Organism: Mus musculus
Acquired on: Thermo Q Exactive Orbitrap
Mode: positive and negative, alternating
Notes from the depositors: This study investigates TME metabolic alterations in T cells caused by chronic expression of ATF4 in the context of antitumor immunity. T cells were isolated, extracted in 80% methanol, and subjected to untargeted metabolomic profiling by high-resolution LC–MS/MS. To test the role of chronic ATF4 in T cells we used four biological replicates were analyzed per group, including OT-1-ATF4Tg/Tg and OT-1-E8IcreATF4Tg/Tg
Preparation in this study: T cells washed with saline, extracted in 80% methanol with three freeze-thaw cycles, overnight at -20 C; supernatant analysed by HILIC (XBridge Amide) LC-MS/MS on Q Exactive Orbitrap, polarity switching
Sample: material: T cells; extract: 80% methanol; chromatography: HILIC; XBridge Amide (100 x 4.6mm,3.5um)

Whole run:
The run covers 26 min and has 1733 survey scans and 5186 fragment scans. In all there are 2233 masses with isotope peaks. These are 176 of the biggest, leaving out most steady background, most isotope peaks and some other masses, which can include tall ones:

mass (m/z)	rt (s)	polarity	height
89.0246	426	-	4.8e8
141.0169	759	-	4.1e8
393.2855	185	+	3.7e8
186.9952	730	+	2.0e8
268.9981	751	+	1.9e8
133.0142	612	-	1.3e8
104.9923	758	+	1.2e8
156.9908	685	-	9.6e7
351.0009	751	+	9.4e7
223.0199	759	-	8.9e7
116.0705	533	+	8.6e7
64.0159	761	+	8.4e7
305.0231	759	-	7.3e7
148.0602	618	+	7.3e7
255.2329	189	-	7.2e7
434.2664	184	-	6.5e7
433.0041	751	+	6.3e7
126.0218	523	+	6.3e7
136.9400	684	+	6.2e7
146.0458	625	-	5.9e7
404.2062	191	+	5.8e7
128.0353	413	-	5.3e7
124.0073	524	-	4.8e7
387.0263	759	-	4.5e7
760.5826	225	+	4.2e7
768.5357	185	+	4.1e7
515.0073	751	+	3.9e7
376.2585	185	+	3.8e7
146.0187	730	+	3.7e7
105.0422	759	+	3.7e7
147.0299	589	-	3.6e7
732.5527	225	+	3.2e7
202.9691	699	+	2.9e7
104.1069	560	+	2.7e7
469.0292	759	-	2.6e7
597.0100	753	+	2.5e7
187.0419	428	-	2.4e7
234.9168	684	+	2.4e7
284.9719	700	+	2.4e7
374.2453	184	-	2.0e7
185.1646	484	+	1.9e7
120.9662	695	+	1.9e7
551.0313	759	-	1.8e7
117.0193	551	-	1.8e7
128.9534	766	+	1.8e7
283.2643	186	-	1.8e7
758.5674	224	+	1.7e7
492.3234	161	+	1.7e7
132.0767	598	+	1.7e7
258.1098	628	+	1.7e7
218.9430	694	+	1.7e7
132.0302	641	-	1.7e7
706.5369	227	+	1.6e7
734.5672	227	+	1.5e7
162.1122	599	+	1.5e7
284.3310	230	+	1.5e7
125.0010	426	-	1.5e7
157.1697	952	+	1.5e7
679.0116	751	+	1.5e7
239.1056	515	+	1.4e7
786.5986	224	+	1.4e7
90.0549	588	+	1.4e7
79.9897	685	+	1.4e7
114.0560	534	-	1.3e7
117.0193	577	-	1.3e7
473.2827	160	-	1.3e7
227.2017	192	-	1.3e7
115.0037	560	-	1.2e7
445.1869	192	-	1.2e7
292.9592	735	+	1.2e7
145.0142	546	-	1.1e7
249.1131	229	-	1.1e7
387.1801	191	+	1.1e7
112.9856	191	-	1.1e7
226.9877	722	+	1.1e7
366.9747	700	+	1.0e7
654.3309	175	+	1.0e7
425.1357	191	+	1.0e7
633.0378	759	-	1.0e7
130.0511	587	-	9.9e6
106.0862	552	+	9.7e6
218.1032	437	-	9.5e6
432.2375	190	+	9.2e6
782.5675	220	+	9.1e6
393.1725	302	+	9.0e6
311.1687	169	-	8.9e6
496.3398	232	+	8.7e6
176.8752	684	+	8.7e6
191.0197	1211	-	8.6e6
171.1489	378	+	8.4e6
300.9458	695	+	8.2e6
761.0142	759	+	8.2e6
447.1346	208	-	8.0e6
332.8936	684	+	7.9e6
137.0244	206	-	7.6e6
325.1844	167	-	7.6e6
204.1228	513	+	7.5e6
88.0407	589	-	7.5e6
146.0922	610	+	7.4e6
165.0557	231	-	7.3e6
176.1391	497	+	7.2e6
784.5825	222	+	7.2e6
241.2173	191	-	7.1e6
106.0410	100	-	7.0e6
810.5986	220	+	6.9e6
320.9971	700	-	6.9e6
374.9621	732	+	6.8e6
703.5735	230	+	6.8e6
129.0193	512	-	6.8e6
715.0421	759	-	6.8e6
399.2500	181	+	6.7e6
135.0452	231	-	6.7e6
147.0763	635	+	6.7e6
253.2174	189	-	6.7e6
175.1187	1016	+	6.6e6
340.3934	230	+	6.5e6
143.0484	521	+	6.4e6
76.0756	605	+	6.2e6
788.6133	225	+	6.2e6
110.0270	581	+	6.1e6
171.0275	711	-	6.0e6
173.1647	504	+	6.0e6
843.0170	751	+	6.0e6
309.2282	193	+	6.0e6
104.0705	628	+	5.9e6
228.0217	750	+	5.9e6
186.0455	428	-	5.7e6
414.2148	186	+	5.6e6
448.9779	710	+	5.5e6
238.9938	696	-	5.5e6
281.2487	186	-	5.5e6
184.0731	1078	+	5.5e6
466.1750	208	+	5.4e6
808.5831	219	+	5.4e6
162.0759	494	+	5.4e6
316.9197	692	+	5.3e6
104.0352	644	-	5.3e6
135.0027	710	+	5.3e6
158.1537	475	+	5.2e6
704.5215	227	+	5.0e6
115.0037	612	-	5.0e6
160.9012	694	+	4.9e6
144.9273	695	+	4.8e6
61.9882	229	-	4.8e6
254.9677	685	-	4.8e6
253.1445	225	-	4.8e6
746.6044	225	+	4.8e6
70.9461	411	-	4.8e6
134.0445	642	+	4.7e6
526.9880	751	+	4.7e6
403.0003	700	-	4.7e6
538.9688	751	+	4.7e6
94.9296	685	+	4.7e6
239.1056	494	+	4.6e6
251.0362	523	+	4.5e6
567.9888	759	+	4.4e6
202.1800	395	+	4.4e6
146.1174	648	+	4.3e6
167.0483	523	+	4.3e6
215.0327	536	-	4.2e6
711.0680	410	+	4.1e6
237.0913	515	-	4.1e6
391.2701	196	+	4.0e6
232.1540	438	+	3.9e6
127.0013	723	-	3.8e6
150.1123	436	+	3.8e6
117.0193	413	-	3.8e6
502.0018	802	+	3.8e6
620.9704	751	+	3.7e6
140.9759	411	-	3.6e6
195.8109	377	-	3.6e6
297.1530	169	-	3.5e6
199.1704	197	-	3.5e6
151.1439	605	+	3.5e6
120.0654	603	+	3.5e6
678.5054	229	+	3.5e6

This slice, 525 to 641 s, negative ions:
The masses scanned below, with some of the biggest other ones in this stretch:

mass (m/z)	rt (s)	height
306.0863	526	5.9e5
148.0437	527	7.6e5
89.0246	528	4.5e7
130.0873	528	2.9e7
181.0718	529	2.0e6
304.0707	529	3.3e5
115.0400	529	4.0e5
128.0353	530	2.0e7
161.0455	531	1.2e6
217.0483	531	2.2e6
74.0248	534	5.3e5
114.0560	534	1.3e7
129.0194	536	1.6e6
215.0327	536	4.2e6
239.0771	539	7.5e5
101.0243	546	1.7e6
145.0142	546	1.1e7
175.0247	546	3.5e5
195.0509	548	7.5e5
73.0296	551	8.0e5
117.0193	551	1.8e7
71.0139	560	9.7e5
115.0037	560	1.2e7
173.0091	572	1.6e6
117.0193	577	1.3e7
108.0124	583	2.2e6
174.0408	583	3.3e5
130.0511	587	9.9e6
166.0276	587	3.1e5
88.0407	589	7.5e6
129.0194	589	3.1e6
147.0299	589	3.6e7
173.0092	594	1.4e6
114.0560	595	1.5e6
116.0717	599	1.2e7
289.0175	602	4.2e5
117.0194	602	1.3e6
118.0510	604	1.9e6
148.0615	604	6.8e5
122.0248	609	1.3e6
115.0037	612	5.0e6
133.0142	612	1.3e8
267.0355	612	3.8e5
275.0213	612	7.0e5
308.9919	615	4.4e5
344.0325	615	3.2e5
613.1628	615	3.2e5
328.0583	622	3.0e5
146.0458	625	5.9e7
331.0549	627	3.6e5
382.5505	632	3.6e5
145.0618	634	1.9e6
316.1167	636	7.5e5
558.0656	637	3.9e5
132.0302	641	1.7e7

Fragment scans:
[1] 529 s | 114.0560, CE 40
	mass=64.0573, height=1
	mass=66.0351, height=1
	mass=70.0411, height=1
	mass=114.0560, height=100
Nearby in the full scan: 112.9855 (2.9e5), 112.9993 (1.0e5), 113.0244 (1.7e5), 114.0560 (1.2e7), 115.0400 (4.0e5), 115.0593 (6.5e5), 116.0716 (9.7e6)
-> C5H8NO2-; most likely C5H9NO2 as [M-H]-. No structure assigned.

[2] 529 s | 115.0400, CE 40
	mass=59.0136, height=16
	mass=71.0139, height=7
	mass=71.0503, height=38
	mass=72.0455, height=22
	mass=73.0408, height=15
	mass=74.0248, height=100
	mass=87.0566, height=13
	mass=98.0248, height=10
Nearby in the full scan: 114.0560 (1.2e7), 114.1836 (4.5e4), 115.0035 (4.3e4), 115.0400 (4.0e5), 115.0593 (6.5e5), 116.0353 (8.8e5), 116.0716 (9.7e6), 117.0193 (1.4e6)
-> C5H7O3-; most likely C5H8O3 as [M-H]-. No structure assigned. The spectrum may be mixed.

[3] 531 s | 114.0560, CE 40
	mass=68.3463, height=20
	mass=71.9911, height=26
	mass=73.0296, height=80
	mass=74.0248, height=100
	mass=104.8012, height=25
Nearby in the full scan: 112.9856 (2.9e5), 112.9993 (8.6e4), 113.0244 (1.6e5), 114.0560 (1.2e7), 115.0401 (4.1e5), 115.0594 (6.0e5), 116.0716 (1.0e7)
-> C5H8NO2-; most likely C5H9NO2 as [M-H]-. No structure assigned. Estimated probability 0.81.
Peak formulas, by exact mass:
  74.0248 = C2H4NO2- (C3H4 lost)
  73.0296 = C3H5O2- (C2H3N lost)

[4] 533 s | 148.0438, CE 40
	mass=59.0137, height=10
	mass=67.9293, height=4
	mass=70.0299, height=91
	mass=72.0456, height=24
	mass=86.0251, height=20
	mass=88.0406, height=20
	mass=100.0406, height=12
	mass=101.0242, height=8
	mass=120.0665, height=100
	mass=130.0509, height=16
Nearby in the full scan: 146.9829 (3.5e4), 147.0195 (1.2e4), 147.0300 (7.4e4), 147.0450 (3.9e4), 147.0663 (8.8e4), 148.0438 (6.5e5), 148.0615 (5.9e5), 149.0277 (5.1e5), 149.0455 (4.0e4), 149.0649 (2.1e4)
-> Ion formula C5H10NO2S-; adduct and structure open. Estimated probability 0.94.
Peak formulas, by exact mass:
  100.0406 = C4H6NO2- (CH4S lost)
  88.0406 = C3H6NO2- (C2H4S lost)
  86.0251 = C3H4NO2- (C2H6S lost)
  72.0456 = C3H6NO- (C2H4OS lost)
  70.0299 = C3H4NO- (C2H6OS lost)
  59.0137 = C2H3O2- (C3H7NS lost)

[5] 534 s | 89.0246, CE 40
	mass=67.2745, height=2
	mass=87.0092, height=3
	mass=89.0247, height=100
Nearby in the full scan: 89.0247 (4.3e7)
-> Ion formula C3H5O3-; adduct and structure open. May be an in-source fragment.

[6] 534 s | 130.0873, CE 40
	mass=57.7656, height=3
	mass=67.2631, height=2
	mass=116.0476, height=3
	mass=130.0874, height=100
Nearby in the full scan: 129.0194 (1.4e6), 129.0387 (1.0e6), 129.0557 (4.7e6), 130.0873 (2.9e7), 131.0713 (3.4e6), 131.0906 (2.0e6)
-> Ion formula C6H12NO2-; adduct and structure open. This scan alone may not settle the call.

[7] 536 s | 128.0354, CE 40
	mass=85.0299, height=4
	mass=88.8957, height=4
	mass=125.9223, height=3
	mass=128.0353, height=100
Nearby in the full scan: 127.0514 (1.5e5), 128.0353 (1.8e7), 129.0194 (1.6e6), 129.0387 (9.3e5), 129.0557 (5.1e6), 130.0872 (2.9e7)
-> Ion formula C5H6NO3-; adduct and structure open.

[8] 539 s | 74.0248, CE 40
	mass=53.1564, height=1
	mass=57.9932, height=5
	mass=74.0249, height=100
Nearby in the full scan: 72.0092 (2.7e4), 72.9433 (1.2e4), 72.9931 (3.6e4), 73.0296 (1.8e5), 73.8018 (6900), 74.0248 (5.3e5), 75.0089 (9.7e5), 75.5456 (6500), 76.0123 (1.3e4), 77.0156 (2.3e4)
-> Ion formula C2H4NO2-; adduct and structure open. This scan alone may not settle the call. Estimated probability 0.93.
Peak formulas, by exact mass:
  74.0249 = C2H4NO2- (precursor)
  57.9932 = CNO2- (CH4 lost)
Candidates for C2H5NO2 [M-H]-, with the chance of each:
  Acetohydroxamic acid, CC(=O)NO: 0.17
  something else: 0.83

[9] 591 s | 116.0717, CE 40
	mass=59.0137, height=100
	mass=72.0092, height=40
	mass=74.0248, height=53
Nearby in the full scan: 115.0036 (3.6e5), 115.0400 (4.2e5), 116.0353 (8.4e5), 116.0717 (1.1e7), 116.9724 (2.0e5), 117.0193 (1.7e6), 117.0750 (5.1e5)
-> Ion formula C5H10NO2-; adduct and structure open. Estimated probability 1.00. Class: Carboxylic acids and derivatives.
Peak formulas, by exact mass:
  74.0248 = C2H4NO2- (C3H6 lost)
  72.0092 = C2H2NO2- (C3H8 lost)
  59.0137 = C2H3O2- (C3H7N lost)

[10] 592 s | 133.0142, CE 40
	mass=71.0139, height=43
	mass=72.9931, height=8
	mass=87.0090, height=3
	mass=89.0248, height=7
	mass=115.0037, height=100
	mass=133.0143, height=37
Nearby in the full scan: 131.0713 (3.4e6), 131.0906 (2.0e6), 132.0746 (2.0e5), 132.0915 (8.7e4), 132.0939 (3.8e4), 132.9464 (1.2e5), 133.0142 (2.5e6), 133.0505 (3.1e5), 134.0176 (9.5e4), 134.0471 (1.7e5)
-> Ion formula C4H5O5-; adduct and structure open. Estimated probability 1.00.
Peak formulas, by exact mass:
  133.0143 = C4H5O5- (precursor)
  115.0037 = C4H3O4- (H2O lost)
  89.0248 = C3H5O3- (CO2 lost)
  72.9931 = C2HO3- (C2H4O2 lost)
  71.0139 = C3H3O2- (CH2O3 lost)

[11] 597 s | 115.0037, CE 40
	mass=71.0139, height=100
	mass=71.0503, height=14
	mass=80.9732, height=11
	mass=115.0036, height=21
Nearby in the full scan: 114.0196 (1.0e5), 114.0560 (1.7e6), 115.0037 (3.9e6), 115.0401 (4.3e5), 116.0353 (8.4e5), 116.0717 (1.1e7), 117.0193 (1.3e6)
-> Elutes with scan 10, and the two masses fit one molecule, C4H6O5, as [M-H]- there and [M-H-H2O]- here. The ion is then C4H3O4-.
Peak formulas, by exact mass:
  115.0036 = C4H3O4- (precursor)
  71.0139 = C3H3O2- (CO2 lost)
Candidates for C4H4O4 [M-H]-, with the chance of each:
  Fumaric acid, O=C(O)C=CC(=O)O: 0.43
  3-hydroxy-4-oxobut-2-enoic acid, O=CC(O)=CC(=O)O: 0.06
  2-methyl-3-oxooxirane-2-carboxylic acid, CC1(C(=O)O)OC1=O: 0.05
  something else: 0.46

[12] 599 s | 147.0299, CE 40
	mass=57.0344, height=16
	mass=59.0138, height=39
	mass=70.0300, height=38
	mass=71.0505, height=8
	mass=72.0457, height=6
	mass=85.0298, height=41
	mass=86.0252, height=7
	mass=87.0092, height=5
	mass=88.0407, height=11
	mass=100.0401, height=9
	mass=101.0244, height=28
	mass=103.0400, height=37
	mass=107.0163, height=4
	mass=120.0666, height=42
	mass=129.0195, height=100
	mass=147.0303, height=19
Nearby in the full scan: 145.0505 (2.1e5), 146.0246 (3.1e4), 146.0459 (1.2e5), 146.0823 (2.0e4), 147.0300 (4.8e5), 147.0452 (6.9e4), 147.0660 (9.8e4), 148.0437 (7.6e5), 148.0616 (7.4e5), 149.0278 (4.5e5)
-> Ion formula C5H7O5-; adduct and structure open. Estimated probability 1.00.
Peak formulas, by exact mass:
  147.0303 = C5H7O5- (precursor)
  129.0195 = C5H5O4- (H2O lost)
  103.0400 = C4H7O3- (CO2 lost)
  101.0244 = C4H5O3- (CH2O2 lost)
  87.0092 = C3H3O3- (C2H4O2 lost)
  85.0298 = C4H5O2- (CH2O3 lost)
  59.0138 = C2H3O2- (C3H4O3 lost)
  57.0344 = C3H5O- (C2H2O4 lost)

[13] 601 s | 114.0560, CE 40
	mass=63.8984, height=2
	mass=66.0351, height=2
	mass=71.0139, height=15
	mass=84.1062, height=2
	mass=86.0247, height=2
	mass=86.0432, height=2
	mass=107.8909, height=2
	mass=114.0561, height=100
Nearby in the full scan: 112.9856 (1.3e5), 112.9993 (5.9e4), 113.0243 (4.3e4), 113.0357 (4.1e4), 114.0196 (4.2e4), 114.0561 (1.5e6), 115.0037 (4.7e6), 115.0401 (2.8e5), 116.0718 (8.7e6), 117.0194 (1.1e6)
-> C5H8NO2-; most likely C5H9NO2 as [M-H]-. No structure assigned. Estimated probability 0.94.
Peak formulas, by exact mass:
  114.0561 = C5H8NO2- (precursor)
  86.0247 = C3H4NO2- (C2H4 lost)
  71.0139 = C3H3O2- (C2H5N lost)
  66.0351 = C4H4N- (CH4O2 lost)
Candidates for C5H9NO2 [M-H]-, with the chance of each:
  3-aminocyclobutane-1-carboxylic acid, NC1CC(C(=O)O)C1: 0.09
  4-methylazetidine-2-carboxylic acid, CC1CC(C(=O)O)N1: 0.05
  1-methylazetidine-2-carboxylic acid, CN1CCC1C(=O)O: 0.04
  2-aminocyclobutane-1-carboxylic acid, NC1CCC1C(=O)O: 0.04
  something else: 0.78

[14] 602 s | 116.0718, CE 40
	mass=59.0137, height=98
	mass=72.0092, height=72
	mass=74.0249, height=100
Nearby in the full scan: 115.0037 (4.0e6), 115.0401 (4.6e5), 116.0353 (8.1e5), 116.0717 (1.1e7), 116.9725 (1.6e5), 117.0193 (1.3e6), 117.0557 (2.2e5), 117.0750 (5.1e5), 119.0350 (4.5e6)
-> Ion formula C5H10NO2-; adduct and structure open. Estimated probability 1.00.
Peak formulas, by exact mass:
  74.0249 = C2H4NO2- (C3H6 lost)
  72.0092 = C2H2NO2- (C3H8 lost)
  59.0137 = C2H3O2- (C3H7N lost)

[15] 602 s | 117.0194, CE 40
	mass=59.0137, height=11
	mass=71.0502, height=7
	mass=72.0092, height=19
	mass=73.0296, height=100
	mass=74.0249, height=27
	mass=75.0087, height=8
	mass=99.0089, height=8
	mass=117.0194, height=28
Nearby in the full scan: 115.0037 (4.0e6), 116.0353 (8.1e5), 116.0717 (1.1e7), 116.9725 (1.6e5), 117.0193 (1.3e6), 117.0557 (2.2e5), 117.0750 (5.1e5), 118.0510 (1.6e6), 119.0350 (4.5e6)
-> Ion formula C4H5O4-; adduct and structure open. Estimated probability 1.00.
Peak formulas, by exact mass:
  117.0194 = C4H5O4- (precursor)
  99.0089 = C4H3O3- (H2O lost)
  75.0087 = C2H3O3- (C2H2O lost)
  73.0296 = C3H5O2- (CO2 lost)
  59.0137 = C2H3O2- (C2H2O2 lost)

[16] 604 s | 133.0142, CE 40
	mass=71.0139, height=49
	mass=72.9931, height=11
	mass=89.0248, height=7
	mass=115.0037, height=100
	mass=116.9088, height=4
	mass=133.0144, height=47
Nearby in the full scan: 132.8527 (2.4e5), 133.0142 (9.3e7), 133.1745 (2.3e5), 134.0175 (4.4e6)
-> Ion formula C4H5O5-; adduct and structure open. Estimated probability 1.00.
Peak formulas, by exact mass:
  133.0144 = C4H5O5- (precursor)
  115.0037 = C4H3O4- (H2O lost)
  89.0248 = C3H5O3- (CO2 lost)
  72.9931 = C2HO3- (C2H4O2 lost)
  71.0139 = C3H3O2- (CH2O3 lost)

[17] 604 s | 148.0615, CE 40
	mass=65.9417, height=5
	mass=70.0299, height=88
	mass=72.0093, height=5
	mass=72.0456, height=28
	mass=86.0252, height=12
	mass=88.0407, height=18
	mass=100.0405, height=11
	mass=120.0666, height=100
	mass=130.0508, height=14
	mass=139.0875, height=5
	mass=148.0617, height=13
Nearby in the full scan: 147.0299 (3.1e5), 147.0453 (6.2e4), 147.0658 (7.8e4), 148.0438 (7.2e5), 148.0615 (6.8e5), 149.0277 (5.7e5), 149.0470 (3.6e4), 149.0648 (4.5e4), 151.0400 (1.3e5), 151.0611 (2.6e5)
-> Ion formula C5H10NO4-; adduct and structure open. Estimated probability 1.00.
Peak formulas, by exact mass:
  148.0617 = C5H10NO4- (precursor)
  130.0508 = C5H8NO3- (H2O lost)
  120.0666 = C4H10NO3- (CO lost)
  100.0405 = C4H6NO2- (CH4O2 lost)
  88.0407 = C3H6NO2- (C2H4O2 lost)
  86.0252 = C3H4NO2- (C2H6O2 lost)
  72.0456 = C3H6NO- (C2H4O3 lost)
  72.0093 = C2H2NO2- (C3H8O2 lost)
  70.0299 = C3H4NO- (C2H6O3 lost)

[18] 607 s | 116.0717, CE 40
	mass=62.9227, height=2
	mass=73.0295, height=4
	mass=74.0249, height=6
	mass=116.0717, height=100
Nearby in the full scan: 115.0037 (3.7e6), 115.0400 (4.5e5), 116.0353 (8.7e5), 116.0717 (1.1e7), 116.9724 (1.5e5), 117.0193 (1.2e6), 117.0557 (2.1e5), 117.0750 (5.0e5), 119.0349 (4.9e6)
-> Ion formula C5H10NO2-; adduct and structure open. Estimated probability 0.99.
Peak formulas, by exact mass:
  116.0717 = C5H10NO2- (precursor)
  74.0249 = C2H4NO2- (C3H6 lost)
  73.0295 = C3H5O2- (C2H5N lost)

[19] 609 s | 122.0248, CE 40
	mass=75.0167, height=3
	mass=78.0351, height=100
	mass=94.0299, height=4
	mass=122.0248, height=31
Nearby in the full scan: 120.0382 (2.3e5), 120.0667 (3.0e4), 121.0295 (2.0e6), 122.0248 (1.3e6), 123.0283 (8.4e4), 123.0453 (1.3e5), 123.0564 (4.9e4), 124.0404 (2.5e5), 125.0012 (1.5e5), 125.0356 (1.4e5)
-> C6H4NO2-; most likely C6H5NO2 as [M-H]-. No structure assigned. Estimated probability 0.98.
Peak formulas, by exact mass:
  122.0248 = C6H4NO2- (precursor)
  78.0351 = C5H4N- (CO2 lost)
Candidates for C6H5NO2 [M-H]-, with the chance of each:
  nicotinic acid, O=C(O)c1cccnc1: 0.36
  Isonicotinic acid, O=C(O)c1ccncc1: 0.07
  something else: 0.57

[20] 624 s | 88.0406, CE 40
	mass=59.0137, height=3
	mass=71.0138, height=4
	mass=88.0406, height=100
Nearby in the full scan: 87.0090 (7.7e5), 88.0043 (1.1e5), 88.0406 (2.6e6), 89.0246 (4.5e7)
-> Ion formula C3H6NO2-; adduct and structure open. May be an in-source fragment. Estimated probability 0.99.
Peak formulas, by exact mass:
  88.0406 = C3H6NO2- (precursor)
  71.0138 = C3H3O2- (NH3 lost)
  59.0137 = C2H3O2- (CH3N lost)

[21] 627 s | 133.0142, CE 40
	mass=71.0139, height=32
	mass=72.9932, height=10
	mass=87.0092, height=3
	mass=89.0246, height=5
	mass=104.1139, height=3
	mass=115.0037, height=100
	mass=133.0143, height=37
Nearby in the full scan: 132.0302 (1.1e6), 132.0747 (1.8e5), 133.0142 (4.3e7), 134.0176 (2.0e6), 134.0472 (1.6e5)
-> Ion formula C4H5O5-; adduct and structure open. Estimated probability 1.00. Class: Hydroxy acids and derivatives.
Peak formulas, by exact mass:
  133.0143 = C4H5O5- (precursor)
  115.0037 = C4H3O4- (H2O lost)
  89.0246 = C3H5O3- (CO2 lost)
  72.9932 = C2HO3- (C2H4O2 lost)
  71.0139 = C3H3O2- (CH2O3 lost)

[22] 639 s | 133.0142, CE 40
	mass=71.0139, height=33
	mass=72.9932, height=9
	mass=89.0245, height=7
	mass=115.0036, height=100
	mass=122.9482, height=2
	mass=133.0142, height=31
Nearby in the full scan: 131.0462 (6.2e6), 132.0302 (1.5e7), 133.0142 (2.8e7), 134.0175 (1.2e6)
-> Ion formula C4H5O5-; adduct and structure open. Estimated probability 1.00.
Peak formulas, by exact mass:
  133.0142 = C4H5O5- (precursor)
  115.0036 = C4H3O4- (H2O lost)
  89.0245 = C3H5O3- (CO2 lost)
  72.9932 = C2HO3- (C2H4O2 lost)
  71.0139 = C3H3O2- (CH2O3 lost)

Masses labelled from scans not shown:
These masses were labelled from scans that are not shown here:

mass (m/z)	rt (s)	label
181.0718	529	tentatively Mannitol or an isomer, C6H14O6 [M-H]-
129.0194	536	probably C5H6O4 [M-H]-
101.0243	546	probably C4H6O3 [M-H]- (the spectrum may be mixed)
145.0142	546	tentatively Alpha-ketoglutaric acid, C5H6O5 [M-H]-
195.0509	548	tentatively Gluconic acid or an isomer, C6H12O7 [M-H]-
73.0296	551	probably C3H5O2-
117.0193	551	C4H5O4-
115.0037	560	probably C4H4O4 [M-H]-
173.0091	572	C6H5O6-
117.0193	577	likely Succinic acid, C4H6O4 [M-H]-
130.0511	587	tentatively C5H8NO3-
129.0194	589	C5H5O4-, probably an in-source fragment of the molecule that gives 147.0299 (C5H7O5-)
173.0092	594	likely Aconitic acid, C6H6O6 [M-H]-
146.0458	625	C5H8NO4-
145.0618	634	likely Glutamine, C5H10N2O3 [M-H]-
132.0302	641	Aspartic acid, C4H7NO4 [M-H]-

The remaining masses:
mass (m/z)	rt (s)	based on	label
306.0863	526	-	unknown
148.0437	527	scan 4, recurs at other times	C5H10NO2S- (perhaps background, or a peak's tail)
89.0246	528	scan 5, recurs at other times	probably C3H5O3- (perhaps background, or a peak's tail)
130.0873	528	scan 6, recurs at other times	probably C6H12NO2- (perhaps background, or a peak's tail)
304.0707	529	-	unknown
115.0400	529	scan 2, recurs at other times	probably C5H8O3 [M-H]- (the spectrum may be mixed) (perhaps background, or a peak's tail)
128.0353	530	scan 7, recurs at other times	probably C5H6NO3- (perhaps background, or a peak's tail)
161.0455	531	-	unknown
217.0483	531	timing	probably [M+Cl]- of the molecule that gives 181.0718 (tentatively Mannitol or an isomer)
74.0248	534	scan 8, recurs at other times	probably C2H4NO2- (perhaps background, or a peak's tail)
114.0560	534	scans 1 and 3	probably C5H9NO2 [M-H]-
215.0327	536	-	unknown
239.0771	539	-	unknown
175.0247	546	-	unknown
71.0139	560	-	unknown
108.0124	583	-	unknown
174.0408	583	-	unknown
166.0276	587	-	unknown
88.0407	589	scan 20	C3H6NO2-
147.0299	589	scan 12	C5H7O5-
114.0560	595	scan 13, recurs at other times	probably C5H9NO2 [M-H]- (perhaps background, or a peak's tail)
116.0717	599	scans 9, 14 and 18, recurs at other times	C5H10NO2- (perhaps background, or a peak's tail)
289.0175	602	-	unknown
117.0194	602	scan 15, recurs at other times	C4H5O4- (perhaps background, or a peak's tail)
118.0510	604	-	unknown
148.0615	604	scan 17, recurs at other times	C5H10NO4- (perhaps background, or a peak's tail)
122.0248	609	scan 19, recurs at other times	probably C6H5NO2 [M-H]- (perhaps background, or a peak's tail)
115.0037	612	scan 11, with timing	probably [M-H-H2O]- of the molecule that gives 133.0142 (C4H6O5)
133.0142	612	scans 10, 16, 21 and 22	C4H5O5-, which with 115.0037 and 267.0355 fits [M-H]- of C4H6O5
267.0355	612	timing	probably [2M-H]- of the molecule that gives 133.0142 (C4H6O5)
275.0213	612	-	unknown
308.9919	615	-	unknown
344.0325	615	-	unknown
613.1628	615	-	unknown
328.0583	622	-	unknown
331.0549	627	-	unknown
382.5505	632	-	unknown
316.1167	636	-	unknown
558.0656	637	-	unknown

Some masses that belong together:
- At 529 s, 2 masses probably come from one molecule, tentatively Mannitol or an isomer (C6H14O6): 181.0718 [M-H]- and 217.0483 [M+Cl]-.
- At 612 s, 3 masses probably come from one molecule, C4H6O5: 133.0142 [M-H]-, 115.0037 [M-H-H2O]- and 267.0355 [2M-H]-.